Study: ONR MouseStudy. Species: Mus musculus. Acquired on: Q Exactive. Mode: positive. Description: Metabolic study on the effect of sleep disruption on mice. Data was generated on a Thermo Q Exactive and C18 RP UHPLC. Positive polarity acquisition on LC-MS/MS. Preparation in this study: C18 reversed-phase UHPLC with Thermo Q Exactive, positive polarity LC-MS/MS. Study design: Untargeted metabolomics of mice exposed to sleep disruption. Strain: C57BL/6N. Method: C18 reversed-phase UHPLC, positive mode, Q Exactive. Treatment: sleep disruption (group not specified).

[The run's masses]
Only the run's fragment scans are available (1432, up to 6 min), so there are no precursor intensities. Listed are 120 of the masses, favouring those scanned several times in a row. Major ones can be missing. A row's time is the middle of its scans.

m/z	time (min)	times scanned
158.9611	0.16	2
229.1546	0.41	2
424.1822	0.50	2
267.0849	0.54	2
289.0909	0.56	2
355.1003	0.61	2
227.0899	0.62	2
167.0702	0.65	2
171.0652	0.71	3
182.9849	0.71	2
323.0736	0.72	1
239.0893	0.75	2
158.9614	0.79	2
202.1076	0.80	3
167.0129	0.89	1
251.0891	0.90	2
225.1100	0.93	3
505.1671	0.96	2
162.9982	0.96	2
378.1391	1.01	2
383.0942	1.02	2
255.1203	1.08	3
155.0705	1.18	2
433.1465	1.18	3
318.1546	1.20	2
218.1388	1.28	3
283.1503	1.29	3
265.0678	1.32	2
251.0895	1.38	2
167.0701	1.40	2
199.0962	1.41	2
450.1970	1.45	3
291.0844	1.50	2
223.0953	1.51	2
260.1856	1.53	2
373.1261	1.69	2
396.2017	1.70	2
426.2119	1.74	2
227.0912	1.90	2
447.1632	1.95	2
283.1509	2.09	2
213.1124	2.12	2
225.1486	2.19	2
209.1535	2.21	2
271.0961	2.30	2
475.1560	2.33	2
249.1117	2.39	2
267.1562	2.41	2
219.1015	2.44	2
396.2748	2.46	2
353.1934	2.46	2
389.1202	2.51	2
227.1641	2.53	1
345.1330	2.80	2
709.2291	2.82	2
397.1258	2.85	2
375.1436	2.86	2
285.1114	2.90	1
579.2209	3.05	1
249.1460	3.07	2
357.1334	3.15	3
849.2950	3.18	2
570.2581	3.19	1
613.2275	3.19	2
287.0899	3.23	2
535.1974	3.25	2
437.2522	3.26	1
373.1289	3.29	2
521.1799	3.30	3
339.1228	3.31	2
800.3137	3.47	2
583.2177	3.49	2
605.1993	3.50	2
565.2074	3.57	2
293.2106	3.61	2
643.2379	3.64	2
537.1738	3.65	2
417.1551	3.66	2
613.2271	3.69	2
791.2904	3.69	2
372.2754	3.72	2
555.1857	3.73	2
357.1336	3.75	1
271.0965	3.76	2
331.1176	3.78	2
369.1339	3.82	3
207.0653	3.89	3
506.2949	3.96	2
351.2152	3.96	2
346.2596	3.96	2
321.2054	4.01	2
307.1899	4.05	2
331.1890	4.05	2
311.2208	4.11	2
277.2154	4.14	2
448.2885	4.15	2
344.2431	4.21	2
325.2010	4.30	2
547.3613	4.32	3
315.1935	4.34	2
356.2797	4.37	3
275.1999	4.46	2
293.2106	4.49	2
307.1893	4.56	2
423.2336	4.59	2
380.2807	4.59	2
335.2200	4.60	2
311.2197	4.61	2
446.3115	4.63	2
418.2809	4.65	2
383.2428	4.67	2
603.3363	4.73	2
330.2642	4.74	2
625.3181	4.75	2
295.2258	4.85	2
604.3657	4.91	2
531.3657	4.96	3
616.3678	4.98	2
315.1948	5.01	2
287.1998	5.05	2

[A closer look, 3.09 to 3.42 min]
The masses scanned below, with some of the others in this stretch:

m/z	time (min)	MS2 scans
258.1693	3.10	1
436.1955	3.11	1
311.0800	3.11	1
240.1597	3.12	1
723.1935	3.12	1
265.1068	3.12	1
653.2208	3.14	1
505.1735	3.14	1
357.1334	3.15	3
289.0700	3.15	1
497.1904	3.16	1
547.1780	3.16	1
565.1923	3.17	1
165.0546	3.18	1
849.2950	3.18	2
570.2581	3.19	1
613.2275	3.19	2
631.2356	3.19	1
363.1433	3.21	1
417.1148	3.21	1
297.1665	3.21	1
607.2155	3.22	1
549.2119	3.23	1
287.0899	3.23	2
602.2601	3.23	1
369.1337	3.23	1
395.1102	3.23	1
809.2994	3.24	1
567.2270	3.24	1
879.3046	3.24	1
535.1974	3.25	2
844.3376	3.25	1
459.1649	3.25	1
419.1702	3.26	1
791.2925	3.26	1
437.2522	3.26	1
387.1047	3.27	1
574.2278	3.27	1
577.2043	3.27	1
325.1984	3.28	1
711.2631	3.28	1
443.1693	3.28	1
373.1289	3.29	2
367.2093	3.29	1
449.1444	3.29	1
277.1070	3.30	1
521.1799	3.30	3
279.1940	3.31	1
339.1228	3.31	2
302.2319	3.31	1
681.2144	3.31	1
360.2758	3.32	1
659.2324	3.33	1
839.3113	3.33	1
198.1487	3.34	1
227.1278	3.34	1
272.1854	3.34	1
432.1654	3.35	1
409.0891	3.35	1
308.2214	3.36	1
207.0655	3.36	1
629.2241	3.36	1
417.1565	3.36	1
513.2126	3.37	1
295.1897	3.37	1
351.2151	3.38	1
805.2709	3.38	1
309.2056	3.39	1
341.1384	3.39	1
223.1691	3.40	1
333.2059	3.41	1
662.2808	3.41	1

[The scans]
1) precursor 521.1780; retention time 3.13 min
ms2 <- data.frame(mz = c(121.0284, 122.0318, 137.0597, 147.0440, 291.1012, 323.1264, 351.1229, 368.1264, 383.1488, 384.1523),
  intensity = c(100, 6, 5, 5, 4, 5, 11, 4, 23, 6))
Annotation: Ion C29H29O9+, likely [M+H]+ of C29H28O9; structure open. Estimated probability 0.72.
Peaks:
  121.0284: C7H5O2+
  137.0597: C8H9O2+
  147.0440: C9H7O2+
  291.1012: C19H15O3+
  323.1264: C20H19O4+ (loss of C9H10O5)
  351.1229: C21H19O5+ (loss of C8H10O4)
  383.1488: C22H23O6+ (loss of C7H6O3)

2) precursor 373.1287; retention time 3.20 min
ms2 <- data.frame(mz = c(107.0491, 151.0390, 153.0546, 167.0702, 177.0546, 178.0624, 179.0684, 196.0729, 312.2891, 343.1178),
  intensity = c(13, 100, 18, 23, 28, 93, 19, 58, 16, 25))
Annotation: Ion C20H21O7+, likely [M+H]+ of C20H20O7; structure open. Estimated probability 0.89.
Possible structures for C20H20O7 [M+H]+ (probability):
  COc1cc(C(=O)C(CO)Oc2ccc(C=CC=O)cc2OC)ccc1O (in silico) 0.18
  not listed 0.82
Peaks:
  107.0491: C7H7O+
  151.0390: C8H7O3+
  153.0546: C8H9O3+
  167.0702: C9H11O3+
  177.0546: C10H9O3+ (loss of C10H12O4)
  178.0624: C10H10O3+•
  196.0729: C10H12O4+•
  343.1178: C19H19O6+ (loss of CH2O)

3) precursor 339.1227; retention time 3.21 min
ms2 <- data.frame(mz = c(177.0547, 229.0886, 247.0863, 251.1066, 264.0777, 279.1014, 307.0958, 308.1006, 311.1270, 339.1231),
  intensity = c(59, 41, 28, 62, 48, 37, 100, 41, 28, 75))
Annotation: Composition C20H19O5+; not identified further. May be an in-source fragment. Estimated probability 1.00.
Peaks:
  177.0547: C10H9O3+ (loss of C10H10O2)
  251.1066: C17H15O2+ (loss of C3H4O3)
  264.0777: C17H12O3+•
  279.1014: C18H15O3+ (loss of C2H4O2)
  307.0958: C19H15O4+ (loss of CH4O)
  311.1270: C19H19O4+ (loss of CO)
  339.1231: precursor

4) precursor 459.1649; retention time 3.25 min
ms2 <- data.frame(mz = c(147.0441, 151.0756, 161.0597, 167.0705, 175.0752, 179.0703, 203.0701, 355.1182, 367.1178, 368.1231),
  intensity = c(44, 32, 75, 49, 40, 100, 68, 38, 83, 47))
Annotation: Composition C24H27O9+; not identified further. Estimated probability 0.94.
Peaks:
  147.0441: C9H7O2+
  151.0756: C9H11O2+
  161.0597: C10H9O2+
  167.0705: C9H11O3+
  175.0752: C11H11O2+
  179.0703: C10H11O3+
  203.0701: C12H11O3+
  355.1182: C20H19O6+ (loss of C4H8O3)
  367.1178: C21H19O6+ (loss of C3H8O3)

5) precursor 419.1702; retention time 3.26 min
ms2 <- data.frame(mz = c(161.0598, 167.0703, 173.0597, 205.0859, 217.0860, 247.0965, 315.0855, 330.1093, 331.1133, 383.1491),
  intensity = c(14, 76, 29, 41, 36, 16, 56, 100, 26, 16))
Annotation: [M+H]+ of C22H26O8; probably syringaresinol, COc1cc(C2OCC3C(c4cc(OC)c(O)c(OC)c4)OCC23)cc(OC)c1O or a near isomer. Estimated probability 0.78.
Possible structures for C22H26O8 [M+H]+ (probability):
  syringaresinol, COc1cc(C2OCC3C(c4cc(OC)c(O)c(OC)c4)OCC23)cc(OC)c1O 0.33
  not listed 0.67
Peaks:
  161.0598: C10H9O2+
  167.0703: C9H11O3+
  173.0597: C11H9O2+
  205.0859: C12H13O3+
  217.0860: C13H13O3+
  247.0965: C14H15O4+ (loss of C8H12O4)
  315.0855: C17H15O6+ (loss of C5H12O2)
  330.1093: C18H18O6+•
  383.1491: C22H23O6+ (loss of 2 H2O)

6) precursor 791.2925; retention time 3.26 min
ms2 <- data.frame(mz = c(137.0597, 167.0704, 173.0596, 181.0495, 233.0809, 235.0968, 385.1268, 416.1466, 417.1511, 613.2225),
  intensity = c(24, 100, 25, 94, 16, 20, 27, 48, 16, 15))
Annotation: Best ion formula, uncertain: C42H47O15+. Estimated probability 0.74.
Peaks:
  137.0597: C8H9O2+
  167.0704: C9H11O3+
  173.0596: C11H9O2+
  181.0495: C9H9O4+
  233.0809: C13H13O4+
  235.0968: C13H15O4+
  385.1268: C21H21O7+
  416.1466: C22H24O8+•
  613.2225: C39H33O7+

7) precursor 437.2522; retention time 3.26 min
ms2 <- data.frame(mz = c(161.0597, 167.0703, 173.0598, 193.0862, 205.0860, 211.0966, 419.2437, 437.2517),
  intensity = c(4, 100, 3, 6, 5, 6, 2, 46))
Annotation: Best formula C24H36O7 as [M+H]+; not identified further.
Peaks:
  161.0597: C10H9O2+
  167.0703: C9H11O3+
  193.0862: C11H13O3+
  205.0860: C12H13O3+
  211.0966: C11H15O4+
  437.2517: precursor

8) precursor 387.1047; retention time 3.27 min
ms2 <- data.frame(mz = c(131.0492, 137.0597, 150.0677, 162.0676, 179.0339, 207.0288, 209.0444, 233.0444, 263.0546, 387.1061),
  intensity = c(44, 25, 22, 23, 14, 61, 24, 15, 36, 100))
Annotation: Ion C20H19O8+, likely [M+H]+ of C20H18O8; structure open. Estimated probability 0.99. Class: Coumarinolignans.
Possible structures for C20H18O8 [M+H]+ (probability):
  Cleomiscosin B, COc1cc(C2Oc3c(c(OC)cc4ccc(=O)oc34)OC2CO)ccc1O 0.13
  Cleomiscosin A, COc1cc(C2Oc3c(OC)cc4ccc(=O)oc4c3OC2CO)ccc1O 0.12
  not listed 0.75
Peaks:
  131.0492: C9H7O+
  137.0597: C8H9O2+
  150.0677: C9H10O2+•
  162.0676: C10H10O2+•
  179.0339: C9H7O4+
  207.0288: C10H7O5+ (loss of C10H12O3)
  209.0444: C10H9O5+ (loss of C10H10O3)
  233.0444: C12H9O5+ (loss of C8H10O3)
  263.0546: C13H11O6+ (loss of C7H8O2)
  387.1061: precursor

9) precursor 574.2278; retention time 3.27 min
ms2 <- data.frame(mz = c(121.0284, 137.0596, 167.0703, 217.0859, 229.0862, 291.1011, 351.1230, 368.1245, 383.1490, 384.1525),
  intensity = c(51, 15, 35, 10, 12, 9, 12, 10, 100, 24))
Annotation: Ion C29H36NO11+, likely [M+NH4]+ of C29H32O11; structure open. Estimated probability 0.99.
Possible structures for C29H32O11 [M+NH4]+ (probability):
  SP(8-8)S, COc1cc(C(O)C2COC(c3cc(OC)c(O)c(OC)c3)C2COC(=O)c2ccc(O)cc2)cc(OC)c1O 0.25
  not listed 0.75
Peaks:
  121.0284: C7H5O2+
  137.0596: C8H9O2+
  167.0703: C9H11O3+
  217.0859: C13H13O3+
  229.0862: C14H13O3+
  291.1011: C19H15O3+
  351.1230: C21H19O5+
  368.1245: C21H20O6+•
  383.1490: C22H23O6+ (loss of C7H13NO5)

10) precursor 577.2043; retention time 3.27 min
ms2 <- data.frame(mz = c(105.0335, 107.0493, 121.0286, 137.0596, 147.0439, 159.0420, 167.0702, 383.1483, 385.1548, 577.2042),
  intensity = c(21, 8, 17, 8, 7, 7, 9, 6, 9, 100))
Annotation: Ion C30H34NaO10+, likely [M+Na]+ of C30H34O10; structure open. Estimated probability 0.98.
Peaks:
  105.0335: C7H5O+
  107.0493: C7H7O+
  121.0286: C7H5O2+
  137.0596: C8H9O2+
  147.0439: C9H7O2+
  159.0420: C8H8NaO2+
  167.0702: C9H11O3+
  577.2042: precursor

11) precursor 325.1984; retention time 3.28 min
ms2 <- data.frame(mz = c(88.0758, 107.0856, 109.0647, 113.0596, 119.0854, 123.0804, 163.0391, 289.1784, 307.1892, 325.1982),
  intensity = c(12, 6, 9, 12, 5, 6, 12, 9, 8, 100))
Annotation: Tentatively the lipid FA 16:1;O3 (C16H30O5, [M+Na]+). This ion alone may not settle the call. Estimated probability 0.59.
Peaks:
  107.0856: C8H11+
  109.0647: C7H9O+
  113.0596: C6H9O2+
  119.0854: C9H11+
  123.0804: C8H11O+
  307.1892: C16H28NaO4+ (loss of H2O)
  325.1982: precursor

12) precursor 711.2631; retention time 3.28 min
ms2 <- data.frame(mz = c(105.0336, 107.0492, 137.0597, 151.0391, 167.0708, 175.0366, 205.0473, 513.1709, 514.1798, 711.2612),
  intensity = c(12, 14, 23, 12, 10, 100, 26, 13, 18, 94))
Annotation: Ion C35H44NaO14+, likely [M+Na]+ of C35H44O14; structure open. Estimated probability 0.91.
Peaks:
  105.0336: C7H5O+
  107.0492: C7H7O+
  137.0597: C8H9O2+
  151.0391: C8H7O3+
  167.0708: C9H11O3+
  175.0366: C8H8NaO3+
  205.0473: C9H10NaO4+
  513.1709: C25H30NaO10+ (loss of C10H14O4)
  514.1798: C25H31NaO10+•
  711.2612: precursor

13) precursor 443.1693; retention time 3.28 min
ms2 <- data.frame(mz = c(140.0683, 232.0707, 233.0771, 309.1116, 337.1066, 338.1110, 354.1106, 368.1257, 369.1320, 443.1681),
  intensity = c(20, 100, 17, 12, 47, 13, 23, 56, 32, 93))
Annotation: No confident match or formula.

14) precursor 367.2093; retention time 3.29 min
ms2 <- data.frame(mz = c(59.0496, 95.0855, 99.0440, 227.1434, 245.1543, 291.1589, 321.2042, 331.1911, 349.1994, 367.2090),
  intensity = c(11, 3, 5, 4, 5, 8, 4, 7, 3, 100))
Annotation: Precursor loses H2O to 349.1994, CH2O2 to 321.2042. Small ions: 95.0855 C7H11+, 59.0496 C3H7O+.

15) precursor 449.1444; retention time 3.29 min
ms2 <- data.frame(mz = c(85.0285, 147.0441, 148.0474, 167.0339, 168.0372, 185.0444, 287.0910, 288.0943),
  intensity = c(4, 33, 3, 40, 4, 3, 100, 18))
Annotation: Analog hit: naringenin-7-O-glucoside | O=C1CC(c2ccc(O)cc2)Oc2cc(OC3OC(CO)C(O)C(O)C3O)cc(O)c21 | [M+H]+ | delta +14.0157 | +CH2. That gives C22H24O10 ([M+H]+). Most simply one more CH2 (methylated form or homolog), position undetermined. The scaffold is a hypothesis.
Peaks:
  85.0285: C4H5O2+
  147.0441: C9H7O2+
  167.0339: C8H7O4+
  185.0444: C8H9O5+
  287.0910: C16H15O5+ (loss of C6H10O5)

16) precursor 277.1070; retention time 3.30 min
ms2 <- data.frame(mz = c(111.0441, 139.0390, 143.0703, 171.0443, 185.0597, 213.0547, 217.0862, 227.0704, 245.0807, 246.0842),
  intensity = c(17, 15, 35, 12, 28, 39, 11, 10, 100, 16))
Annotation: Ion C15H17O5+, likely [M+H]+ of C15H16O5; structure open. Estimated probability 0.96.
Possible structures for C15H16O5 [M+H]+ (probability):
  9a-hydroxy-1,4a-dimethoxy-4,9-dihydroxanthen-3-one, COC1=CC(=O)CC2(OC)Oc3ccccc3CC12O 0.13
  not listed 0.87
Peaks:
  111.0441: C6H7O2+ (loss of C9H10O3)
  139.0390: C7H7O3+ (loss of C8H10O2)
  143.0703: C7H11O3+ (loss of C8H6O2)
  171.0443: C11H7O2+ (loss of C4H10O3)
  185.0597: C12H9O2+ (loss of C3H8O3)
  213.0547: C13H9O3+
  217.0862: C13H13O3+ (loss of C2H4O2)
  227.0704: C14H11O3+
  245.0807: C14H13O4+ (loss of CH4O)

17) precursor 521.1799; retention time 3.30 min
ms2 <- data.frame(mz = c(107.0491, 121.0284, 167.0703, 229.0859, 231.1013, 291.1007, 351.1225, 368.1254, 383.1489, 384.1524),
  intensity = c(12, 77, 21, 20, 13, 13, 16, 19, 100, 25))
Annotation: Ion C29H29O9+, likely [M+H]+ of C29H28O9; structure open. Estimated probability 0.71.
Peaks:
  107.0491: C7H7O+
  121.0284: C7H5O2+
  167.0703: C9H11O3+
  229.0859: C14H13O3+
  231.1013: C14H15O3+
  291.1007: C19H15O3+
  351.1225: C21H19O5+ (loss of C8H10O4)
  368.1254: C21H20O6+•
  383.1489: C22H23O6+ (loss of C7H6O3)

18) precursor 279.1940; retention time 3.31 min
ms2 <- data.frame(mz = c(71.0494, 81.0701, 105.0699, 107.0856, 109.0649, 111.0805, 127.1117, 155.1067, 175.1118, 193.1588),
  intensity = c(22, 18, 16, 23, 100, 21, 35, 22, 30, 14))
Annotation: Composition C17H27O3+; not identified further. Estimated probability 0.99.
Peaks:
  71.0494: C4H7O+
  81.0701: C6H9+ (loss of C11H18O3)
  105.0699: C8H9+ (loss of C9H18O3)
  107.0856: C8H11+ (loss of C9H16O3)
  109.0649: C7H9O+ (loss of C10H18O2)
  111.0805: C7H11O+ (loss of C10H16O2)
  127.1117: C8H15O+ (loss of C9H12O2)
  155.1067: C9H15O2+ (loss of C8H12O)
  175.1118: C12H15O+ (loss of C5H12O2)
  193.1588: C13H21O+ (loss of C4H6O2)

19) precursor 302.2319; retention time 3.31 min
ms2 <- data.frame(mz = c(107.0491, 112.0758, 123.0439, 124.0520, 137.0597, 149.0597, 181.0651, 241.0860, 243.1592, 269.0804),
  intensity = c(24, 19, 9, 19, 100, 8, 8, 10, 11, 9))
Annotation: Precursor loses C3H9N to 243.1592. Small ions: 112.0758 C6H10NO+. Ranked ion formulas (unconfirmed): C16H32NO4+, score 0.39.

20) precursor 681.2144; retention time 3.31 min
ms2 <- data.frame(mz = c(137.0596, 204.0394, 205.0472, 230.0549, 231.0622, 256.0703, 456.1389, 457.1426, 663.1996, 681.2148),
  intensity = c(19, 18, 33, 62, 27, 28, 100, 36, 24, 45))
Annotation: Ion C33H38NaO14+, likely [M+Na]+ of C33H38O14; structure open. Estimated probability 0.93.
Peaks:
  137.0596: C8H9O2+
  204.0394: C9H9NaO4+•
  205.0472: C9H10NaO4+
  230.0549: C11H11NaO4+•
  231.0622: C11H12NaO4+
  256.0703: C13H13NaO4+•
  456.1389: C22H25NaO9+•
  681.2148: precursor

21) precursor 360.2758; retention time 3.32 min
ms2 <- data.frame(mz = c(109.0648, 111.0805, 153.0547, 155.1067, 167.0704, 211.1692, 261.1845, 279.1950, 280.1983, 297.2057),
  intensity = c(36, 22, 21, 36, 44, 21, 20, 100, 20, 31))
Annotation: Best ion formula, uncertain: C19H38NO5+. A better scan would help confirm this. Estimated probability 0.63.
Peaks:
  109.0648: C7H9O+
  111.0805: C7H11O+
  153.0547: C8H9O3+
  155.1067: C9H15O2+
  167.0704: C9H11O3+
  211.1692: C13H23O2+ (loss of C6H15NO3)
  261.1845: C17H25O2+
  279.1950: C17H27O3+
  297.2057: C17H29O4+

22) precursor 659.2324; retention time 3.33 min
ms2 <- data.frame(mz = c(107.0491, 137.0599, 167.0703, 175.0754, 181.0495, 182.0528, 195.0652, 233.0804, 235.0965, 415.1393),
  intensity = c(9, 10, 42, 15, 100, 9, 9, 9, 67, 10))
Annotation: Appears at about the same time as scan 20, and the two masses fit one molecule, C33H38O14, as [M+Na]+ there and [M+H]+ here. So this ion is probably C33H39O14+.
Peaks:
  107.0491: C7H7O+
  137.0599: C8H9O2+
  167.0703: C9H11O3+
  175.0754: C11H11O2+
  181.0495: C9H9O4+
  195.0652: C10H11O4+
  233.0804: C13H13O4+
  235.0965: C13H15O4+
  415.1393: C22H23O8+

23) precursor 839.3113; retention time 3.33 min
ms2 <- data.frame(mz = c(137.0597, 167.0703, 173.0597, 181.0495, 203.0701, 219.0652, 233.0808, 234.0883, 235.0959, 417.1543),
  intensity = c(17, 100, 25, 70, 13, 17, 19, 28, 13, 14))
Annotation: Composition C43H51O17+; not identified further. Estimated probability 0.93.
Peaks:
  137.0597: C8H9O2+
  167.0703: C9H11O3+
  173.0597: C11H9O2+
  181.0495: C9H9O4+
  203.0701: C12H11O3+
  219.0652: C12H11O4+
  233.0808: C13H13O4+
  234.0883: C13H14O4+•
  235.0959: C13H15O4+
  417.1543: C22H25O8+

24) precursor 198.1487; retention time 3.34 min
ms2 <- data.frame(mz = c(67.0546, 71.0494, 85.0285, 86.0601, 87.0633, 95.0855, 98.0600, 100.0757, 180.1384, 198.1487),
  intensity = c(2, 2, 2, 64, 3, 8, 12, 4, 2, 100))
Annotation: Composition C11H20NO2+; not identified further. Estimated probability 1.00. Class: Pyrrolidines.
Peaks:
  86.0601: C4H8NO+ (loss of C7H12O)
  95.0855: C7H11+ (loss of C4H9NO2)
  98.0600: C5H8NO+ (loss of C6H12O)
  100.0757: C5H10NO+ (loss of C6H10O)
  198.1487: precursor

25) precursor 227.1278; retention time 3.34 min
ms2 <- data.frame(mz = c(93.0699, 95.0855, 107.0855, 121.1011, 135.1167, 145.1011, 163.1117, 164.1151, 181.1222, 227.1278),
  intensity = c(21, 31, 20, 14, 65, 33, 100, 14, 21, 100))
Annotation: Composition C12H19O4+; not identified further. Estimated probability 1.00.
Peaks:
  93.0699: C7H9+ (loss of C5H10O4)
  95.0855: C7H11+ (loss of C5H8O4)
  107.0855: C8H11+ (loss of C4H8O4)
  121.1011: C9H13+ (loss of C3H6O4)
  135.1167: C10H15+ (loss of C2H4O4)
  145.1011: C11H13+
  163.1117: C11H15O+ (loss of CH2O2 + H2O)
  181.1222: C11H17O2+ (loss of CH2O2)
  227.1278: precursor

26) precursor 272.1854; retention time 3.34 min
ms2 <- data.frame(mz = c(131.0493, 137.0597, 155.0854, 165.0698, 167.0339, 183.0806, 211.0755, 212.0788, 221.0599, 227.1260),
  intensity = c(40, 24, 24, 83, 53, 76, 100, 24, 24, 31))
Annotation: Ion C14H26NO4+, likely [M+NH4]+ of C14H22O4; structure open.

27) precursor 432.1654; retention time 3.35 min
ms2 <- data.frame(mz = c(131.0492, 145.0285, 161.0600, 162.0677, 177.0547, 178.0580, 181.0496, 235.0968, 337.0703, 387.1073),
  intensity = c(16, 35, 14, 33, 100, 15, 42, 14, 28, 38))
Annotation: Composition C22H26NO8+; not identified further. Estimated probability 0.97.
Peaks:
  131.0492: C9H7O+
  145.0285: C9H5O2+
  161.0600: C10H9O2+
  162.0677: C10H10O2+•
  177.0547: C10H9O3+
  181.0496: C9H9O4+
  235.0968: C13H15O4+ (loss of C9H11NO4)
  337.0703: C19H13O6+
  387.1073: C20H19O8+ (loss of C2H7N)

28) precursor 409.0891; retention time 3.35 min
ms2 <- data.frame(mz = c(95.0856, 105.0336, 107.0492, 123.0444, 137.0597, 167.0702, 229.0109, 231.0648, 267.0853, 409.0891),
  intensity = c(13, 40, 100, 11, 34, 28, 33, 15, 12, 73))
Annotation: [M+Na]+ of C20H18O8; probably Cleomiscosin A, COc1cc(C2Oc3c(OC)cc4ccc(=O)oc4c3OC2CO)ccc1O or a near isomer. Estimated probability 0.79. Class: Coumarinolignans. A better scan would help confirm this.
Possible structures for C20H18O8 [M+Na]+ (probability):
  Cleomiscosin A, COc1cc(C2Oc3c(OC)cc4ccc(=O)oc4c3OC2CO)ccc1O 0.33
  Cleomiscosin B, COc1cc(C2Oc3c(c(OC)cc4ccc(=O)oc34)OC2CO)ccc1O 0.17
  not listed 0.50
Peaks:
  95.0856: C7H11+
  105.0336: C7H5O+
  107.0492: C7H7O+
  123.0444: C7H7O2+
  137.0597: C8H9O2+
  167.0702: C9H11O3+
  229.0109: C10H6NaO5+ (loss of C10H12O3)
  231.0648: C13H11O4+ (loss of C7H7NaO4)
  409.0891: precursor

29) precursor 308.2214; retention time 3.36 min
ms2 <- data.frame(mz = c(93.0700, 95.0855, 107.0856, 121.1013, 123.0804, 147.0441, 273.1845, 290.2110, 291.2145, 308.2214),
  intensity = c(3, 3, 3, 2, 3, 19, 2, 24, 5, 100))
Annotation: Composition C18H30NO3+; not identified further. Estimated probability 0.99.
Peaks:
  93.0700: C7H9+
  95.0855: C7H11+
  107.0856: C8H11+
  121.1013: C9H13+ (loss of C9H17NO3)
  123.0804: C8H11O+ (loss of C10H19NO2)
  147.0441: C9H7O2+
  273.1845: C18H25O2+ (loss of H2O + NH3)
  290.2110: C18H28NO2+ (loss of H2O)
  308.2214: precursor

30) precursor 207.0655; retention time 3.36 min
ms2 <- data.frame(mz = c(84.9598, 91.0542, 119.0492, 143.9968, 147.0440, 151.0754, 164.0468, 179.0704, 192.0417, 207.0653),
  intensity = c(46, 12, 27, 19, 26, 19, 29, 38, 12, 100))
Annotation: Best ion formula, uncertain: C11H11O4+. Estimated probability 0.81.
Peaks:
  91.0542: C7H7+ (loss of C4H4O4)
  119.0492: C8H7O+ (loss of C3H4O3)
  147.0440: C9H7O2+ (loss of C2H4O2)
  151.0754: C9H11O2+ (loss of C2O2)
  164.0468: C9H8O3+•
  179.0704: C10H11O3+ (loss of CO)
  192.0417: C10H8O4+•
  207.0653: precursor

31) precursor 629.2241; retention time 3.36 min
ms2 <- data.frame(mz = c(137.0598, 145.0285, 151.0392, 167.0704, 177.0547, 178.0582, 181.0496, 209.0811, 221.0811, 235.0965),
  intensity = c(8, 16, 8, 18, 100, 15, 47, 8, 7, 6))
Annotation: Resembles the [M+H]+ spectrum of HDPP-syringaresinol (COc1cc(C(=O)C(CO)Oc2c(OC)cc(C3OCC4C(c5cc(OC)c(O)c(OC)c5)OCC34)cc2OC)cc(OC)c1O, m/z 643.2385); the precursor differs by -CH2. Ion C32H37O13+, neutral C32H36O13. Treat the relationship as a lead only.
Peaks:
  137.0598: C8H9O2+
  151.0392: C8H7O3+
  167.0704: C9H11O3+
  177.0547: C10H9O3+
  181.0496: C9H9O4+
  209.0811: C11H13O4+
  221.0811: C12H13O4+
  235.0965: C13H15O4+

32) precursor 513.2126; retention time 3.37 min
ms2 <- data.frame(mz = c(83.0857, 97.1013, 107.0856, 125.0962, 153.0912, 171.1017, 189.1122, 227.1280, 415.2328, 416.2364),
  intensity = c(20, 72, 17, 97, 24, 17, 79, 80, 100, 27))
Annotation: Tentatively the lipid PA 18:2;O4 (C21H37O12P, [M+H]+). Estimated probability 0.84.
Peaks:
  83.0857: C6H11+
  97.1013: C7H13+
  107.0856: C8H11+
  125.0962: C8H13O+
  153.0912: C9H13O2+
  171.1017: C9H15O3+
  189.1122: C9H17O4+
  227.1280: C12H19O4+
  415.2328: C21H35O8+ (loss of H3PO4)

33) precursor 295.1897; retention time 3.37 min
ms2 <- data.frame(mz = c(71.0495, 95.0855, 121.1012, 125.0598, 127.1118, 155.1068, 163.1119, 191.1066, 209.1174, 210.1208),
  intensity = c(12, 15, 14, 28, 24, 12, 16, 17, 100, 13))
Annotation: Ion C17H27O4+, likely [M+H]+ of C17H26O4; structure open. Estimated probability 0.87.
Peaks:
  71.0495: C4H7O+
  95.0855: C7H11+
  121.1012: C9H13+ (loss of C8H14O4)
  125.0598: C7H9O2+ (loss of C10H18O2)
  127.1118: C8H15O+ (loss of C9H12O3)
  155.1068: C9H15O2+ (loss of C8H12O2)
  163.1119: C11H15O+ (loss of C6H12O3)
  191.1066: C12H15O2+ (loss of C5H12O2)
  209.1174: C12H17O3+ (loss of C5H10O)

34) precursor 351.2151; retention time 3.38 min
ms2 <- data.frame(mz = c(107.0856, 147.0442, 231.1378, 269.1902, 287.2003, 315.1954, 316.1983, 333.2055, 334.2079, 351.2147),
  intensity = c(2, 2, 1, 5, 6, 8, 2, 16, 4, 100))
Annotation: Composition C20H31O5+; not identified further. Estimated probability 0.92.
Peaks:
  107.0856: C8H11+
  147.0442: C9H7O2+
  231.1378: C15H19O2+ (loss of C5H12O3)
  269.1902: C19H25O+
  287.2003: C19H27O2+ (loss of CH2O2 + H2O)
  315.1954: C20H27O3+ (loss of 2 H2O)
  333.2055: C20H29O4+ (loss of H2O)
  351.2147: precursor

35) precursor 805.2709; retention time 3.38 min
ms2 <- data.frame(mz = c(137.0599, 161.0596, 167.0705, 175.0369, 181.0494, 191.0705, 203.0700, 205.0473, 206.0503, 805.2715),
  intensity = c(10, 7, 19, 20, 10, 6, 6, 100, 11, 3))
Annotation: Ion C40H46NaO16+, likely [M+Na]+ of C40H46O16; structure open. This ion alone may not settle the call. Estimated probability 0.84.
Peaks:
  137.0599: C8H9O2+
  161.0596: C10H9O2+
  167.0705: C9H11O3+
  175.0369: C8H8NaO3+
  181.0494: C9H9O4+
  191.0705: C11H11O3+
  203.0700: C12H11O3+
  205.0473: C9H10NaO4+
  805.2715: precursor

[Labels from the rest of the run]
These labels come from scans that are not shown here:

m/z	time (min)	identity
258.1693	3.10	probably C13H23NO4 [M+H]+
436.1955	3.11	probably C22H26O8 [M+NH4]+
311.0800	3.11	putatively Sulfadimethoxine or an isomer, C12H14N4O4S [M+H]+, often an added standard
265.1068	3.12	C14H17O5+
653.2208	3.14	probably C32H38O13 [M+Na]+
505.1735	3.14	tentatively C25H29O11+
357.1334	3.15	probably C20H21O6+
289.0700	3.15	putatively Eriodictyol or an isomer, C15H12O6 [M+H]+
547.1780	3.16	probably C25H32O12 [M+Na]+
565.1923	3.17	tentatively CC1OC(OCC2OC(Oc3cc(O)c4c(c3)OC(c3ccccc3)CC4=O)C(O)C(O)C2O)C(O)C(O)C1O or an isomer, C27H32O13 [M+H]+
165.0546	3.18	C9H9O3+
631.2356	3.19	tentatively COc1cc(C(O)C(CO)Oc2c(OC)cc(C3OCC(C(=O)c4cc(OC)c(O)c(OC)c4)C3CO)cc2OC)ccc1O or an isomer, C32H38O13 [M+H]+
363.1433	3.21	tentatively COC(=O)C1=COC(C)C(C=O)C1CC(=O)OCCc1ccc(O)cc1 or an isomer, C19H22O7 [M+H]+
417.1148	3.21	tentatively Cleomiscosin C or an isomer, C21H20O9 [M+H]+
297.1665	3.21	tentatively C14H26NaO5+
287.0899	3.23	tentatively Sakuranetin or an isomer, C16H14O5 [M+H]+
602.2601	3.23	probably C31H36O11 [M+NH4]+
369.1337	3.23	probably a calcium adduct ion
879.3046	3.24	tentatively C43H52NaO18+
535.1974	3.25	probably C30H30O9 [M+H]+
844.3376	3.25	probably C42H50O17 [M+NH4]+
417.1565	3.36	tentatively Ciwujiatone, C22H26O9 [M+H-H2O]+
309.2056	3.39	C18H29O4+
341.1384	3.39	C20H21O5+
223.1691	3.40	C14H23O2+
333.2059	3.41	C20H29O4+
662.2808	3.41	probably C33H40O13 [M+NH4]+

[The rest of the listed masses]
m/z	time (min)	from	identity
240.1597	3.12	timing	probably [M+H-H2O]+ of the molecule that gives 258.1693 (C13H23NO4)
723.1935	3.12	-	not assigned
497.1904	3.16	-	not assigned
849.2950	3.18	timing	probably [M+Na]+ of the molecule that gives 844.3376 (C42H50O17)
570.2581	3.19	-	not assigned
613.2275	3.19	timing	probably [M+H-H2O]+ of the molecule that gives 631.2356 (C32H38O13)
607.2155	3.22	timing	probably [M+Na]+ of the molecule that gives 602.2601 (C31H36O11)
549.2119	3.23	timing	probably [M+H-2H2O]+ of the molecule that gives 602.2601 (C31H36O11)
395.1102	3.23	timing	probably [M+Na]+ of the molecule that gives 373.1289 (C20H20O7)
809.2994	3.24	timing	probably [M+H-H2O]+ of the molecule that gives 844.3376 (C42H50O17)
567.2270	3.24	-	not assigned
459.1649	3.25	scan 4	C24H27O9+
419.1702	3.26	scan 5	likely syringaresinol or an isomer, C22H26O8 [M+H]+
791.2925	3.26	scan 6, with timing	probably [M+H-2H2O]+ of the molecule that gives 844.3376 (C42H50O17)
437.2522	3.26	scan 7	probably C24H36O7 [M+H]+
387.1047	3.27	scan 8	probably C20H18O8 [M+H]+
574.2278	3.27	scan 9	probably C29H32O11 [M+NH4]+
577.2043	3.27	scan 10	probably C30H34O10 [M+Na]+
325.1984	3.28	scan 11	tentatively FA 16:1;O3, C16H30O5 [M+Na]+
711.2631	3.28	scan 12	probably C35H44O14 [M+Na]+
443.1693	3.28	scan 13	not assigned
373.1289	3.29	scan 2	probably C20H20O7 [M+H]+
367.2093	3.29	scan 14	not assigned
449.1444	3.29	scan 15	probably C22H24O10 [M+H]+
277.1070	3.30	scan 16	probably C15H16O5 [M+H]+
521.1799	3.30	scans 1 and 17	probably C29H28O9 [M+H]+
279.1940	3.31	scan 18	C17H27O3+
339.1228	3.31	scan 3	C20H19O5+
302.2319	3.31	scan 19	not assigned
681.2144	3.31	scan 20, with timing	probably [M+Na]+ of the molecule that gives 659.2324 (C33H38O14)
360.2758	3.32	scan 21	tentatively C19H38NO5+
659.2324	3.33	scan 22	probably C33H38O14 [M+H]+
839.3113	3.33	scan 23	C43H51O17+
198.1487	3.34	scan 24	C11H20NO2+
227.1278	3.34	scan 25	C12H19O4+
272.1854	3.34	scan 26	probably C14H22O4 [M+NH4]+
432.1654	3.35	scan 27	C22H26NO8+
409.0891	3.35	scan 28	likely Cleomiscosin A or an isomer, C20H18O8 [M+Na]+
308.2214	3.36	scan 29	C18H30NO3+
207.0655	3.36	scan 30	tentatively C11H11O4+
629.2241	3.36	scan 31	probably C32H36O13 [M+H]+
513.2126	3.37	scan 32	tentatively PA 18:2;O4, C21H37O12P [M+H]+
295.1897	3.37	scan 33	probably C17H26O4 [M+H]+
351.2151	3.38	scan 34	C20H31O5+
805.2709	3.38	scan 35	probably C40H46O16 [M+Na]+

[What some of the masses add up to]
- At 3.10 min, 2 masses probably come from one molecule, C13H23NO4: 258.1693 [M+H]+ and 240.1597 [M+H-H2O]+.
- At 3.19 min, 2 masses probably come from one molecule, tentatively COc1cc(C(O)C(CO)Oc2c(OC)cc(C3OCC(C(=O)c4cc(OC)c(O)c(OC)c4)C3CO)cc2OC)ccc1O or an isomer (C32H38O13): 631.2356 [M+H]+ and 613.2275 [M+H-H2O]+.
- At 3.23 min, 3 masses probably come from one molecule, C31H36O11: 602.2601 [M+NH4]+, 607.2155 [M+Na]+ and 549.2119 [M+H-2H2O]+.
- At 3.25 min, 4 masses probably come from one molecule, C42H50O17: 844.3376 [M+NH4]+, 849.2950 [M+Na]+, 809.2994 [M+H-H2O]+ and 791.2925 [M+H-2H2O]+.
- At 3.29 min, 2 masses probably come from one molecule, C20H20O7: 373.1289 [M+H]+ and 395.1102 [M+Na]+.
- At 3.33 min, 2 masses probably come from one molecule, C33H38O14: 659.2324 [M+H]+ and 681.2144 [M+Na]+.